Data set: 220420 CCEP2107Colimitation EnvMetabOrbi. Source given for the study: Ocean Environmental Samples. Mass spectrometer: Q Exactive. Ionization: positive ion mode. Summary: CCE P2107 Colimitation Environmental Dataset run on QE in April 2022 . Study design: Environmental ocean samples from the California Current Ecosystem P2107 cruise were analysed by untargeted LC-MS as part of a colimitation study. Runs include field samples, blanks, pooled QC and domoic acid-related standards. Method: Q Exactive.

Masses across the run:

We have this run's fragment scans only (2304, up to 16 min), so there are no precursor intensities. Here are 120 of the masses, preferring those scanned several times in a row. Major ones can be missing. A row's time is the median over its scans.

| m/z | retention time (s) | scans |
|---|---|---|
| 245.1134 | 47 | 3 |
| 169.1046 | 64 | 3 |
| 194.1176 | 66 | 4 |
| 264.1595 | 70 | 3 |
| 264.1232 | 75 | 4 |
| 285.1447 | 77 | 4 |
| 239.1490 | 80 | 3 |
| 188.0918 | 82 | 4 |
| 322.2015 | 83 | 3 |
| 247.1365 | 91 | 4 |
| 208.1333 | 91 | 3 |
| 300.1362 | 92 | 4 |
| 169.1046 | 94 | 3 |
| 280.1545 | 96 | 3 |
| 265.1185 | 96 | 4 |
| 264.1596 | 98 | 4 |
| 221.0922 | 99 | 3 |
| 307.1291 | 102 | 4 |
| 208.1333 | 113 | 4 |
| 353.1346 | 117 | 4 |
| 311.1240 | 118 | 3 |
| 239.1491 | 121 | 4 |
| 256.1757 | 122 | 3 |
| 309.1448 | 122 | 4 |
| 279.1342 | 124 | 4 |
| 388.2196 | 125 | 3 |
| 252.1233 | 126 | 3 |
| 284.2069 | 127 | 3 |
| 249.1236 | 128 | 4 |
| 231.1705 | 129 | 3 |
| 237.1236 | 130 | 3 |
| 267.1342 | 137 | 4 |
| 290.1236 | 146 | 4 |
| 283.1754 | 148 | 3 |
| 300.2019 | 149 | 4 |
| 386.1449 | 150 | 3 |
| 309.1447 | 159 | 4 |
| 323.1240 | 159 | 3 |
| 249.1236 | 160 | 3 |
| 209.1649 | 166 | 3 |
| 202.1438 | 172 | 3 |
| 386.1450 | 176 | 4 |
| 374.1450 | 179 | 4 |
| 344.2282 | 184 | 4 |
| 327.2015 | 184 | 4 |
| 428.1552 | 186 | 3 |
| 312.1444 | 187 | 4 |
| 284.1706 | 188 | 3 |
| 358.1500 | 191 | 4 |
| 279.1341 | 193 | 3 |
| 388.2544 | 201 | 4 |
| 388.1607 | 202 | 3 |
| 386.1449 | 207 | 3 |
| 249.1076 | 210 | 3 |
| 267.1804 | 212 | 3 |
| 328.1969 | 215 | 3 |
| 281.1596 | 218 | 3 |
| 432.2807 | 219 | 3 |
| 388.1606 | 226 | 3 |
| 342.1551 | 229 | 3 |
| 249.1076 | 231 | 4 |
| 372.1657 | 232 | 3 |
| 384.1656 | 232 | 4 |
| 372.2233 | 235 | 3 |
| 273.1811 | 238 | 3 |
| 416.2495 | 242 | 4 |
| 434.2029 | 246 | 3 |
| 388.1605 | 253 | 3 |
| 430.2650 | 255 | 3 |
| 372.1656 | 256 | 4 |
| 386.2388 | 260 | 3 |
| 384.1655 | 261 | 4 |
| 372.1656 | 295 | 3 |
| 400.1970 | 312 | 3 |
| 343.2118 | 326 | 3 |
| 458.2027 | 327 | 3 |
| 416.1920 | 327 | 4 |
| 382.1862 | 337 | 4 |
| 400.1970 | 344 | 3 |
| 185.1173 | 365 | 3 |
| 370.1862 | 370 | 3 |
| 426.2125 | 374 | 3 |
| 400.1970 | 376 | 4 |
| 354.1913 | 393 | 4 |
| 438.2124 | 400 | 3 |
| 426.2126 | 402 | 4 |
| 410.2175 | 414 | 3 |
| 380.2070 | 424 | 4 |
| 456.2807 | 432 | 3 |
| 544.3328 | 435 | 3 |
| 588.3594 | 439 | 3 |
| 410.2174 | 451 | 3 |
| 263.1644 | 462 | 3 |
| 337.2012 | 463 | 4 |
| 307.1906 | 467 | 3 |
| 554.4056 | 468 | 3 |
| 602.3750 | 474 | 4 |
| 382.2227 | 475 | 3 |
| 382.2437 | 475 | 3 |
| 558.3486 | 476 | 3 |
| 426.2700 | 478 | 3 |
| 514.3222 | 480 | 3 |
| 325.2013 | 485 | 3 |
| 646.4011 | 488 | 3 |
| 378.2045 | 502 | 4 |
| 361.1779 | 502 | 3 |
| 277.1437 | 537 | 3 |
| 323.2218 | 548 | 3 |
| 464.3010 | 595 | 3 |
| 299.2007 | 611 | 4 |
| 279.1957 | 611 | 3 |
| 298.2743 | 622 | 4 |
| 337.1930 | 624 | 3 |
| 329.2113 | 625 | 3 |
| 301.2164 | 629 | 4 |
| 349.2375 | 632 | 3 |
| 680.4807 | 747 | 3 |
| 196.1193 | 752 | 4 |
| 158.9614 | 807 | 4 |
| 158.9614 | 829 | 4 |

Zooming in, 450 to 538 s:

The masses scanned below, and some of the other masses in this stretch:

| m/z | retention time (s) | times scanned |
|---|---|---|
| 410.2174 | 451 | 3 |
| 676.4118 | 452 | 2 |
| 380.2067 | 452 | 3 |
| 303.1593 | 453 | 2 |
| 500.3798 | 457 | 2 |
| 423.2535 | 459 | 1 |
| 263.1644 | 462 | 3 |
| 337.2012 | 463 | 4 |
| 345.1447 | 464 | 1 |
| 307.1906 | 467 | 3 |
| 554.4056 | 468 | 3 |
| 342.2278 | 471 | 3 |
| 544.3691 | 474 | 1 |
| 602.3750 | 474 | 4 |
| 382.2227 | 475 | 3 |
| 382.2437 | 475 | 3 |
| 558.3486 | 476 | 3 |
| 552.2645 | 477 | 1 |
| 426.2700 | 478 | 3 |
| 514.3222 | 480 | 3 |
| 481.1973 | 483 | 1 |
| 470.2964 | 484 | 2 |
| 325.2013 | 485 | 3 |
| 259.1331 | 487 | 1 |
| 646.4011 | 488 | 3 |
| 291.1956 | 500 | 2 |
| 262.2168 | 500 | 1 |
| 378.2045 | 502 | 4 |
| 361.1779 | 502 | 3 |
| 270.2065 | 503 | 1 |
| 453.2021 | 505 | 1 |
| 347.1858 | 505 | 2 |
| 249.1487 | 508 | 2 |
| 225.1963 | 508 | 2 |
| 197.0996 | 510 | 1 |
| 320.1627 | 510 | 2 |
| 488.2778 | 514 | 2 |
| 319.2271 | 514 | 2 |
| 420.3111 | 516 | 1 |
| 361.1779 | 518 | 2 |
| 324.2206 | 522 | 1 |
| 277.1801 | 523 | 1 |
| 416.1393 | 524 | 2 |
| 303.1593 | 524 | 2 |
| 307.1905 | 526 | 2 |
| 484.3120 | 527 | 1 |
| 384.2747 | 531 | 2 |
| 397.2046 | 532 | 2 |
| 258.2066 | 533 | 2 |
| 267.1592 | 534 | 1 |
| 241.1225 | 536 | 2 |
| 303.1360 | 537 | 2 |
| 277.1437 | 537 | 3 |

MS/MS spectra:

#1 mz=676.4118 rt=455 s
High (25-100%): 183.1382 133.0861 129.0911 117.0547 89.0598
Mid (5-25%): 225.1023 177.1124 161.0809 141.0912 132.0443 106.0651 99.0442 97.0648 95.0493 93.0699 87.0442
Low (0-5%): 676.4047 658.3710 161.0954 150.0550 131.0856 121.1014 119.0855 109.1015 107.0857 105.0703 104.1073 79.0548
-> Composition C30H62NO15+; not identified further. Estimated probability 0.99. Class: Carboxylic acids and derivatives.
Fragment ions: 87.0442 C4H7O2+; 89.0598 C4H9O2+; 93.0699 C7H9+; 95.0493 C6H7O+; 97.0648 C6H9O+; 99.0442 C5H7O2+; 105.0703 C8H9+; 107.0857 C8H11+; 109.1015 C8H13+; 117.0547 C5H9O3+; 119.0855 C9H11+; 121.1014 C9H13+; 129.0911 C7H13O2+; 131.0856 C10H11+; 133.0861 C6H13O3+; 141.0912 C8H13O2+; 150.0550 C8H8NO2+; 161.0809 C7H13O4+; 161.0954 C11H13O+; 177.1124 C8H17O4+; 183.1382 C11H19O2+; 676.4047 precursor

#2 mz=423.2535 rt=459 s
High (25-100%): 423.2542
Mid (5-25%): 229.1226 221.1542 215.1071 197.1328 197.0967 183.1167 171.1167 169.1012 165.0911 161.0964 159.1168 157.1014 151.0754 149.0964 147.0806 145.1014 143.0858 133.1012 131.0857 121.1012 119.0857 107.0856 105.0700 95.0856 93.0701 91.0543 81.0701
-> Composition C27H35O4+; not identified further. Estimated probability 0.97.
Fragment ions: 81.0701 C6H9+; 91.0543 C7H7+; 93.0701 C7H9+; 95.0856 C7H11+; 105.0700 C8H9+; 107.0856 C8H11+; 119.0857 C9H11+; 121.1012 C9H13+; 131.0857 C10H11+; 133.1012 C10H13+; 143.0858 C11H11+; 145.1014 C11H13+; 147.0806 C10H11O+; 149.0964 C10H13O+; 151.0754 C9H11O2+; 157.1014 C12H13+; 159.1168 C12H15+; 161.0964 C11H13O+; 165.0911 C10H13O2+; 169.1012 C13H13+; 171.1167 C13H15+; 183.1167 C14H15+; 197.0967 C14H13O+; 197.1328 C15H17+; 215.1071 C14H15O2+; 221.1542 C14H21O2+; 229.1226 C15H17O2+; 423.2542 precursor

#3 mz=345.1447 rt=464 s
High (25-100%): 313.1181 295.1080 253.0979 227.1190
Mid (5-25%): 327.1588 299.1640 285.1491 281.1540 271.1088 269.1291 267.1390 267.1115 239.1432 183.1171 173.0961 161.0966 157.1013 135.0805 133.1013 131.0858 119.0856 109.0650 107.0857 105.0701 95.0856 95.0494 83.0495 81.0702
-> Likely formula C18H20N2O5 ([M+H]+, ion C18H21N2O5+). Estimated probability 0.96.
Fragment ions: 81.0702 C6H9+; 83.0495 C5H7O+; 95.0494 C6H7O+; 95.0856 C7H11+; 105.0701 C8H9+; 107.0857 C8H11+; 109.0650 C7H9O+; 119.0856 C9H11+; 131.0858 C10H11+; 133.1013 C10H13+; 135.0805 C9H11O+; 157.1013 C12H13+; 161.0966 C11H13O+; 173.0961 C12H13O+; 183.1171 C14H15+; 227.1190 C14H15N2O+; 239.1432 C17H19O+; 253.0979 C15H13N2O2+; 269.1291 C16H17N2O2+; 271.1088 C15H15N2O3+; 295.1080 C17H15N2O3+; 313.1181 C17H17N2O4+

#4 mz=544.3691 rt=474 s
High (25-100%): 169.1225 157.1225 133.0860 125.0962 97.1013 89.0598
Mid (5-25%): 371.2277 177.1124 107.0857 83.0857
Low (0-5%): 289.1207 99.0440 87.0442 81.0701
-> Likely formula C25H50O11 ([M+NH4]+, ion C25H54NO11+). Estimated probability 1.00. Class: Fatty Acyls.
Fragment ions: 83.0857 C6H11+; 89.0598 C4H9O2+; 97.1013 C7H13+; 107.0857 C8H11+; 125.0962 C8H13O+; 133.0860 C6H13O3+; 157.1225 C9H17O2+; 169.1225 C10H17O2+; 177.1124 C8H17O4+; 371.2277 C16H35O9+

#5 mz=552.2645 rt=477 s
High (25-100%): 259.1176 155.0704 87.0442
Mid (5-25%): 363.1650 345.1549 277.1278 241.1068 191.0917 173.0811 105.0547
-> [M+NH4]+ of C24H38O13, probably CC(O)CC(=O)OC(C)CC(=O)OC(C)CC(=O)OC(C)CC(=O)OC(C)CC(=O)OC(C)CC(=O)O. Estimated probability 0.75. Class: Carboxylic acids and derivatives.
Structure candidates for C24H38O13 [M+NH4]+, most likely first: CC(O)CC(=O)OC(C)CC(=O)OC(C)CC(=O)OC(C)CC(=O)OC(C)CC(=O)OC(C)CC(=O)O (0.75); not listed (0.25)
Fragment ions: 87.0442 C4H7O2+; 105.0547 C4H9O3+; 155.0704 C8H11O3+; 173.0811 C8H13O4+; 191.0917 C8H15O5+; 241.1068 C12H17O5+; 259.1176 C12H19O6+; 277.1278 C12H21O7+; 345.1549 C16H25O8+; 363.1650 C16H27O9+

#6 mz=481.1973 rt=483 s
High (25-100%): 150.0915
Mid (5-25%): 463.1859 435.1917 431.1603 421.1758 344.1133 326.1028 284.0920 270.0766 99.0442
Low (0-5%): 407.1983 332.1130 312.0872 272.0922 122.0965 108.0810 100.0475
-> Likely formula C26H28N2O7 ([M+H]+, ion C26H29N2O7+). Estimated probability 0.87.
Fragment ions: 99.0442 C5H7O2+; 122.0965 C8H12N+; 150.0915 C9H12NO+; 270.0766 C15H12NO4+; 272.0922 C15H14NO4+; 284.0920 C16H14NO4+; 326.1028 C18H16NO5+; 344.1133 C18H18NO6+; 421.1758 C24H25N2O5+; 431.1603 C25H23N2O5+; 435.1917 C25H27N2O5+; 463.1859 C26H27N2O6+

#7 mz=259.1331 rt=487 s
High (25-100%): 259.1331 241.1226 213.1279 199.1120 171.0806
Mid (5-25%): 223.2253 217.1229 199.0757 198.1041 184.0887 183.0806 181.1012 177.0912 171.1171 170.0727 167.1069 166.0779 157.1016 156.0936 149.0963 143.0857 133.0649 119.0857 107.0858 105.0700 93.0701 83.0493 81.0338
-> Composition C16H19O3+; not identified further. Estimated probability 1.00.
Fragment ions: 81.0338 C5H5O+; 83.0493 C5H7O+; 93.0701 C7H9+; 105.0700 C8H9+; 107.0858 C8H11+; 119.0857 C9H11+; 133.0649 C9H9O+; 143.0857 C11H11+; 149.0963 C10H13O+; 157.1016 C12H13+; 167.1069 C10H15O2+; 170.0727 C12H10O+•; 171.0806 C12H11O+; 171.1171 C13H15+; 177.0912 C11H13O2+; 181.1012 C14H13+; 183.0806 C13H11O+; 184.0887 C13H12O+•; 198.1041 C14H14O+•; 199.0757 C13H11O2+; 199.1120 C14H15O+; 213.1279 C15H17O+; 217.1229 C14H17O2+; 241.1226 C16H17O2+; 259.1331 precursor

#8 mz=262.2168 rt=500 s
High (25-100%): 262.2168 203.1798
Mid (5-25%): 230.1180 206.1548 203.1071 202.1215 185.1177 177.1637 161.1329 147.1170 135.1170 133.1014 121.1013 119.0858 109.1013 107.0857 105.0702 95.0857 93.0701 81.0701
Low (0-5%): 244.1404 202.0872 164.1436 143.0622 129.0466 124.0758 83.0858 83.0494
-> Composition C17H28NO+; not identified further. Estimated probability 0.98.
Fragment ions: 81.0701 C6H9+; 83.0494 C5H7O+; 83.0858 C6H11+; 93.0701 C7H9+; 95.0857 C7H11+; 105.0702 C8H9+; 107.0857 C8H11+; 109.1013 C8H13+; 119.0858 C9H11+; 121.1013 C9H13+; 124.0758 C7H10NO+; 133.1014 C10H13+; 135.1170 C10H15+; 147.1170 C11H15+; 161.1329 C12H17+; 164.1436 C11H18N+; 177.1637 C13H21+; 203.1798 C15H23+; 206.1548 C13H20NO+; 262.2168 precursor

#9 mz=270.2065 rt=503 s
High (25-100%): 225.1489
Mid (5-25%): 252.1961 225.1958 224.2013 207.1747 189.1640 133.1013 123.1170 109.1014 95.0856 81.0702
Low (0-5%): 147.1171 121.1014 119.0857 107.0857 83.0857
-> Composition C15H28NO3+; not identified further. Estimated probability 1.00.
Fragment ions: 81.0702 C6H9+; 95.0856 C7H11+; 109.1014 C8H13+; 119.0857 C9H11+; 123.1170 C9H15+; 133.1013 C10H13+; 147.1171 C11H15+; 189.1640 C14H21+; 207.1747 C14H23O+; 224.2013 C14H26NO+; 225.1489 C13H21O3+; 252.1961 C15H26NO2+

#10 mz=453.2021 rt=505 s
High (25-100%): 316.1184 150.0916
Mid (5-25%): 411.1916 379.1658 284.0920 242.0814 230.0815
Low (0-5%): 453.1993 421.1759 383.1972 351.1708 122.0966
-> Ion formula probably C25H29N2O6+. Estimated probability 0.88.
Fragment ions: 150.0916 C9H12NO+; 230.0815 C13H12NO3+; 242.0814 C14H12NO3+; 284.0920 C16H14NO4+; 316.1184 C17H18NO5+; 379.1658 C22H23N2O4+; 411.1916 C23H27N2O5+; 453.1993 precursor

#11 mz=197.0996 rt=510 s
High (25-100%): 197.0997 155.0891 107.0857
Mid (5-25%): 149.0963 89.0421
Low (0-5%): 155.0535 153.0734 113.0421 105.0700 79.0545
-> Composition C11H17OS+; not identified further. Estimated probability 0.92.
Fragment ions: 79.0545 C6H7+; 89.0421 C4H9S+; 107.0857 C8H11+; 113.0421 C6H9S+; 149.0963 C10H13O+; 153.0734 C9H13S+; 155.0535 C8H11OS+; 155.0891 C9H15S+; 197.0997 precursor

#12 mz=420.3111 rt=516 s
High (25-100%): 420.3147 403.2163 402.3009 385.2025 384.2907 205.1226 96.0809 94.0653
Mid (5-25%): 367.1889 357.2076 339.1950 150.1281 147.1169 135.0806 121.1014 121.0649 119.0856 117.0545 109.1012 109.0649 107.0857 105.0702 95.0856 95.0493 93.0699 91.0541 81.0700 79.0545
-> Composition C25H42NO4+; not identified further. Estimated probability 1.00.
Fragment ions: 79.0545 C6H7+; 81.0700 C6H9+; 91.0541 C7H7+; 93.0699 C7H9+; 94.0653 C6H8N+; 95.0493 C6H7O+; 95.0856 C7H11+; 96.0809 C6H10N+; 105.0702 C8H9+; 107.0857 C8H11+; 109.0649 C7H9O+; 109.1012 C8H13+; 117.0545 C5H9O3+; 119.0856 C9H11+; 121.0649 C8H9O+; 121.1014 C9H13+; 135.0806 C9H11O+; 147.1169 C11H15+; 150.1281 C10H16N+; 205.1226 C13H17O2+; 384.2907 C25H38NO2+; 402.3009 C25H40NO3+; 420.3147 precursor

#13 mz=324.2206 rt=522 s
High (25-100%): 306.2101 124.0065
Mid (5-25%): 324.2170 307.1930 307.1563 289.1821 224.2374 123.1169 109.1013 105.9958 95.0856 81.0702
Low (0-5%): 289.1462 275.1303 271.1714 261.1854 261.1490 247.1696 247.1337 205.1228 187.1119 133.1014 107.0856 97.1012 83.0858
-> Likely formula C15H33NO4S ([M+H]+, ion C15H34NO4S+). Estimated probability 0.96. Class: Organic sulfonic acids and derivatives.
Structure candidates for C15H33NO4S [M+H]+, most likely first: CCCCCCCCCCCCC(O)C(N)CS(=O)(=O)O (in silico) (0.13); CC(C)CCCCCCCCCC(O)C(N)CS(=O)(=O)O (in silico) (0.03); not listed (0.84)
Fragment ions: 81.0702 C6H9+; 83.0858 C6H11+; 95.0856 C7H11+; 97.1012 C7H13+; 105.9958 C2H4NO2S+; 109.1013 C8H13+; 123.1169 C9H15+; 124.0065 C2H6NO3S+; 224.2374 C15H30N+; 306.2101 C15H32NO3S+; 324.2170 precursor

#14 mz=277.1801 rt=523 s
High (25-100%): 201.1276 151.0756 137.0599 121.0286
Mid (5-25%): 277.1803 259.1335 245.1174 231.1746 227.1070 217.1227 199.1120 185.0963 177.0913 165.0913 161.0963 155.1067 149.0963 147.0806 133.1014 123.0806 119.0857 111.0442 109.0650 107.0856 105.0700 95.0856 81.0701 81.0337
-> Likely formula C17H24O3 ([M+H]+, ion C17H25O3+). Estimated probability 0.78.
Fragment ions: 81.0337 C5H5O+; 81.0701 C6H9+; 95.0856 C7H11+; 105.0700 C8H9+; 107.0856 C8H11+; 109.0650 C7H9O+; 111.0442 C6H7O2+; 119.0857 C9H11+; 121.0286 C7H5O2+; 123.0806 C8H11O+; 133.1014 C10H13+; 137.0599 C8H9O2+; 147.0806 C10H11O+; 149.0963 C10H13O+; 151.0756 C9H11O2+; 155.1067 C9H15O2+; 161.0963 C11H13O+; 165.0913 C10H13O2+; 177.0913 C11H13O2+; 199.1120 C14H15O+; 201.1276 C14H17O+; 217.1227 C14H17O2+; 231.1746 C16H23O+; 277.1803 precursor

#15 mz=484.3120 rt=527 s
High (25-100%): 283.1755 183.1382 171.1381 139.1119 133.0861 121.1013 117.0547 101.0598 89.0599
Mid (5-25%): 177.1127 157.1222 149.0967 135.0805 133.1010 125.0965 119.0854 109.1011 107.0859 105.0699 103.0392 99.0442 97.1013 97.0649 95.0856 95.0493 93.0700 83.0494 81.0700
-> Likely formula C22H42O10 ([M+NH4]+, ion C22H46NO10+). Estimated probability 0.98.
Fragment ions: 81.0700 C6H9+; 83.0494 C5H7O+; 89.0599 C4H9O2+; 93.0700 C7H9+; 95.0493 C6H7O+; 95.0856 C7H11+; 97.0649 C6H9O+; 97.1013 C7H13+; 99.0442 C5H7O2+; 101.0598 C5H9O2+; 103.0392 C4H7O3+; 105.0699 C8H9+; 107.0859 C8H11+; 109.1011 C8H13+; 117.0547 C5H9O3+; 119.0854 C9H11+; 121.1013 C9H13+; 125.0965 C8H13O+; 133.0861 C6H13O3+; 133.1010 C10H13+; 135.0805 C9H11O+; 139.1119 C9H15O+; 149.0967 C10H13O+; 157.1222 C9H17O2+; 171.1381 C10H19O2+; 177.1127 C8H17O4+; 183.1382 C11H19O2+; 283.1755 C12H27O7+

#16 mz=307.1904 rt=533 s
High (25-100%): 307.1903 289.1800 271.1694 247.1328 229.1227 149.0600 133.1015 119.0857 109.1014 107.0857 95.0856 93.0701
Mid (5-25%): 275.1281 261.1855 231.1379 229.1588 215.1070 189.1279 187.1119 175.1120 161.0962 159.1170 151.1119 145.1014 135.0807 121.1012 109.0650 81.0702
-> Composition C18H27O4+; not identified further. Estimated probability 1.00.
Fragment ions: 81.0702 C6H9+; 93.0701 C7H9+; 95.0856 C7H11+; 107.0857 C8H11+; 109.0650 C7H9O+; 109.1014 C8H13+; 119.0857 C9H11+; 121.1012 C9H13+; 133.1015 C10H13+; 135.0807 C9H11O+; 145.1014 C11H13+; 149.0600 C9H9O2+; 151.1119 C10H15O+; 159.1170 C12H15+; 161.0962 C11H13O+; 175.1120 C12H15O+; 187.1119 C13H15O+; 189.1279 C13H17O+; 229.1227 C15H17O2+; 229.1588 C16H21O+; 231.1379 C15H19O2+; 247.1328 C15H19O3+; 261.1855 C17H25O2+; 271.1694 C18H23O2+; 289.1800 C18H25O3+; 307.1903 precursor

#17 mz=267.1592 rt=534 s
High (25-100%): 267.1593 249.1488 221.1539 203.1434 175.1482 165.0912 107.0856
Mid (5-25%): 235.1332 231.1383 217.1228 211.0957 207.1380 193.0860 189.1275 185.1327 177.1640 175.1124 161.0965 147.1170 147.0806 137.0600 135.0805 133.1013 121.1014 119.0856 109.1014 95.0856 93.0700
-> Composition C15H23O4+; not identified further. Estimated probability 1.00. Class: Prenol lipids.
Fragment ions: 93.0700 C7H9+; 95.0856 C7H11+; 107.0856 C8H11+; 109.1014 C8H13+; 119.0856 C9H11+; 121.1014 C9H13+; 133.1013 C10H13+; 135.0805 C9H11O+; 137.0600 C8H9O2+; 147.0806 C10H11O+; 147.1170 C11H15+; 161.0965 C11H13O+; 165.0912 C10H13O2+; 175.1124 C12H15O+; 175.1482 C13H19+; 177.1640 C13H21+; 185.1327 C14H17+; 189.1275 C13H17O+; 193.0860 C11H13O3+; 203.1434 C14H19O+; 207.1380 C13H19O2+; 211.0957 C11H15O4+; 217.1228 C14H17O2+; 221.1539 C14H21O2+; 231.1383 C15H19O2+; 235.1332 C14H19O3+; 249.1488 C15H21O3+; 267.1593 precursor

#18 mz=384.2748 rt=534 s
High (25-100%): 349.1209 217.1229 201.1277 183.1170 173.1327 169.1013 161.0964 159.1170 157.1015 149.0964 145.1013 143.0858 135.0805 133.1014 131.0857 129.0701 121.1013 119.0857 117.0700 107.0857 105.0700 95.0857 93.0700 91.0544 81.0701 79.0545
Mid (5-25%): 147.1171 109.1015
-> Likely formula C21H34O5 ([M+NH4]+, ion C21H38NO5+). Estimated probability 0.95.
Fragment ions: 79.0545 C6H7+; 81.0701 C6H9+; 91.0544 C7H7+; 93.0700 C7H9+; 95.0857 C7H11+; 105.0700 C8H9+; 107.0857 C8H11+; 109.1015 C8H13+; 117.0700 C9H9+; 119.0857 C9H11+; 121.1013 C9H13+; 129.0701 C10H9+; 131.0857 C10H11+; 133.1014 C10H13+; 135.0805 C9H11O+; 143.0858 C11H11+; 145.1013 C11H13+; 147.1171 C11H15+; 149.0964 C10H13O+; 157.1015 C12H13+; 159.1170 C12H15+; 161.0964 C11H13O+; 169.1013 C13H13+; 173.1327 C13H17+; 183.1170 C14H15+; 201.1277 C14H17O+

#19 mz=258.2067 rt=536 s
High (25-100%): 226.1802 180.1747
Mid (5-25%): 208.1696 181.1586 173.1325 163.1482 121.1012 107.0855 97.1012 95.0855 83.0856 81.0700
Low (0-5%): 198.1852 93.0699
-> Composition C14H28NO3+; not identified further. Estimated probability 1.00. Class: Fatty Acyls.
Fragment ions: 81.0700 C6H9+; 83.0856 C6H11+; 93.0699 C7H9+; 95.0855 C7H11+; 97.1012 C7H13+; 107.0855 C8H11+; 121.1012 C9H13+; 163.1482 C12H19+; 173.1325 C13H17+; 180.1747 C12H22N+; 181.1586 C12H21O+; 198.1852 C12H24NO+; 208.1696 C13H22NO+; 226.1802 C13H24NO2+

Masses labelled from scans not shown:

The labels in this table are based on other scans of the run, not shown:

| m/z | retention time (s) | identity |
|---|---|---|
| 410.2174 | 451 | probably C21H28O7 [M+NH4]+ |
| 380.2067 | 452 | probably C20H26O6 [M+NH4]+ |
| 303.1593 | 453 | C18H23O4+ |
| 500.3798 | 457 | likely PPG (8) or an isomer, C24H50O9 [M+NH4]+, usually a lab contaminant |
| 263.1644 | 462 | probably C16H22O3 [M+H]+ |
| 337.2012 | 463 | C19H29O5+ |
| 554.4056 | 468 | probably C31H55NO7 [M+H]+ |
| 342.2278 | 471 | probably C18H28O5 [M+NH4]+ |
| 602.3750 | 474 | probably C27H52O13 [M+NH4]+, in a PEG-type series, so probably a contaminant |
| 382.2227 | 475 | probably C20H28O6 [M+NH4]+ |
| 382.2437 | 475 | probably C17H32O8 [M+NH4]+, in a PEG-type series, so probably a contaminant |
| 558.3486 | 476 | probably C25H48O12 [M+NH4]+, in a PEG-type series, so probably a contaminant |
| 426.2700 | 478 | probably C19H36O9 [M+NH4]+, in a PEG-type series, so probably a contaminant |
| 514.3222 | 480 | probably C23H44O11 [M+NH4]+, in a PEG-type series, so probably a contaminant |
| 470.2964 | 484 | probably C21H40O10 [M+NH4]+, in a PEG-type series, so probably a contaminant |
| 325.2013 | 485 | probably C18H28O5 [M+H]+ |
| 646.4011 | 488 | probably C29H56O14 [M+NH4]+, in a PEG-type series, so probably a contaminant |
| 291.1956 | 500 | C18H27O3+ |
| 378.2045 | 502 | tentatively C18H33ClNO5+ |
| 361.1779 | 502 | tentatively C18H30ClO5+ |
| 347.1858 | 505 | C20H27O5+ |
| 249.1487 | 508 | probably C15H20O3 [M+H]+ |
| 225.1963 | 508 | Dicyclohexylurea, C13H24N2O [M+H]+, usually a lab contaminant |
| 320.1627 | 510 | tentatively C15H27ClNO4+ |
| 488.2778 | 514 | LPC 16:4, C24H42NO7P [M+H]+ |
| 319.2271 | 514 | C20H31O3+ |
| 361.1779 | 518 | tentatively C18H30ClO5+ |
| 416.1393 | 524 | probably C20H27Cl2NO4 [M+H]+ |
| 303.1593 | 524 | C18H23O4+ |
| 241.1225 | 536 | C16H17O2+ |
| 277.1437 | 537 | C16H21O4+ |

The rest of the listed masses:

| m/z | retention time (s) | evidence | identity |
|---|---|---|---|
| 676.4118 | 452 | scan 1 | C30H62NO15+, in a PEG-type series, so probably a contaminant |
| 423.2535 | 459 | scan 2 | C27H35O4+ |
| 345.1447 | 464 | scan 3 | probably C18H20N2O5 [M+H]+ |
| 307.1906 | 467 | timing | probably [M+H-H2O]+ of the molecule that gives 342.2278 (C18H28O5) |
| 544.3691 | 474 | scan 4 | probably C25H50O11 [M+NH4]+, in a PEG-type series, so probably a contaminant |
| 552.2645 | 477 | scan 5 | likely CC(O)CC(=O)OC(C)CC(=O)OC(C)CC(=O)OC(C)CC(=O)OC(C)CC(=O)OC(C)CC(=O)O, C24H38O13 [M+NH4]+, usually a lab contaminant |
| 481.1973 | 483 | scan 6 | probably C26H28N2O7 [M+H]+ |
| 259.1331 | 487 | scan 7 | C16H19O3+ |
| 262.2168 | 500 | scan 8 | C17H28NO+ |
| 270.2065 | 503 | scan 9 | C15H28NO3+ |
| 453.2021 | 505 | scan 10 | tentatively C25H29N2O6+ |
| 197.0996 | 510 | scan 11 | C11H17OS+ |
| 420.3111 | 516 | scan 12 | C25H42NO4+ |
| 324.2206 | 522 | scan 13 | probably C15H33NO4S [M+H]+ |
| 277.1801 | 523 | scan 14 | probably C17H24O3 [M+H]+ |
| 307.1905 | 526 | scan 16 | C18H27O4+ |
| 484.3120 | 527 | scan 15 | probably C22H42O10 [M+NH4]+ |
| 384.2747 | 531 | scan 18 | probably C21H34O5 [M+NH4]+ |
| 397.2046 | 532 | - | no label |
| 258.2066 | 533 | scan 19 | C14H28NO3+ |
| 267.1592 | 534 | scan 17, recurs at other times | C15H23O4+ (perhaps background, or a peak's tail) |
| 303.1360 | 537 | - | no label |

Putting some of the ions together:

- At 471 s, 2 masses probably come from one molecule, C18H28O5: 342.2278 [M+NH4]+ and 307.1906 [M+H-H2O]+.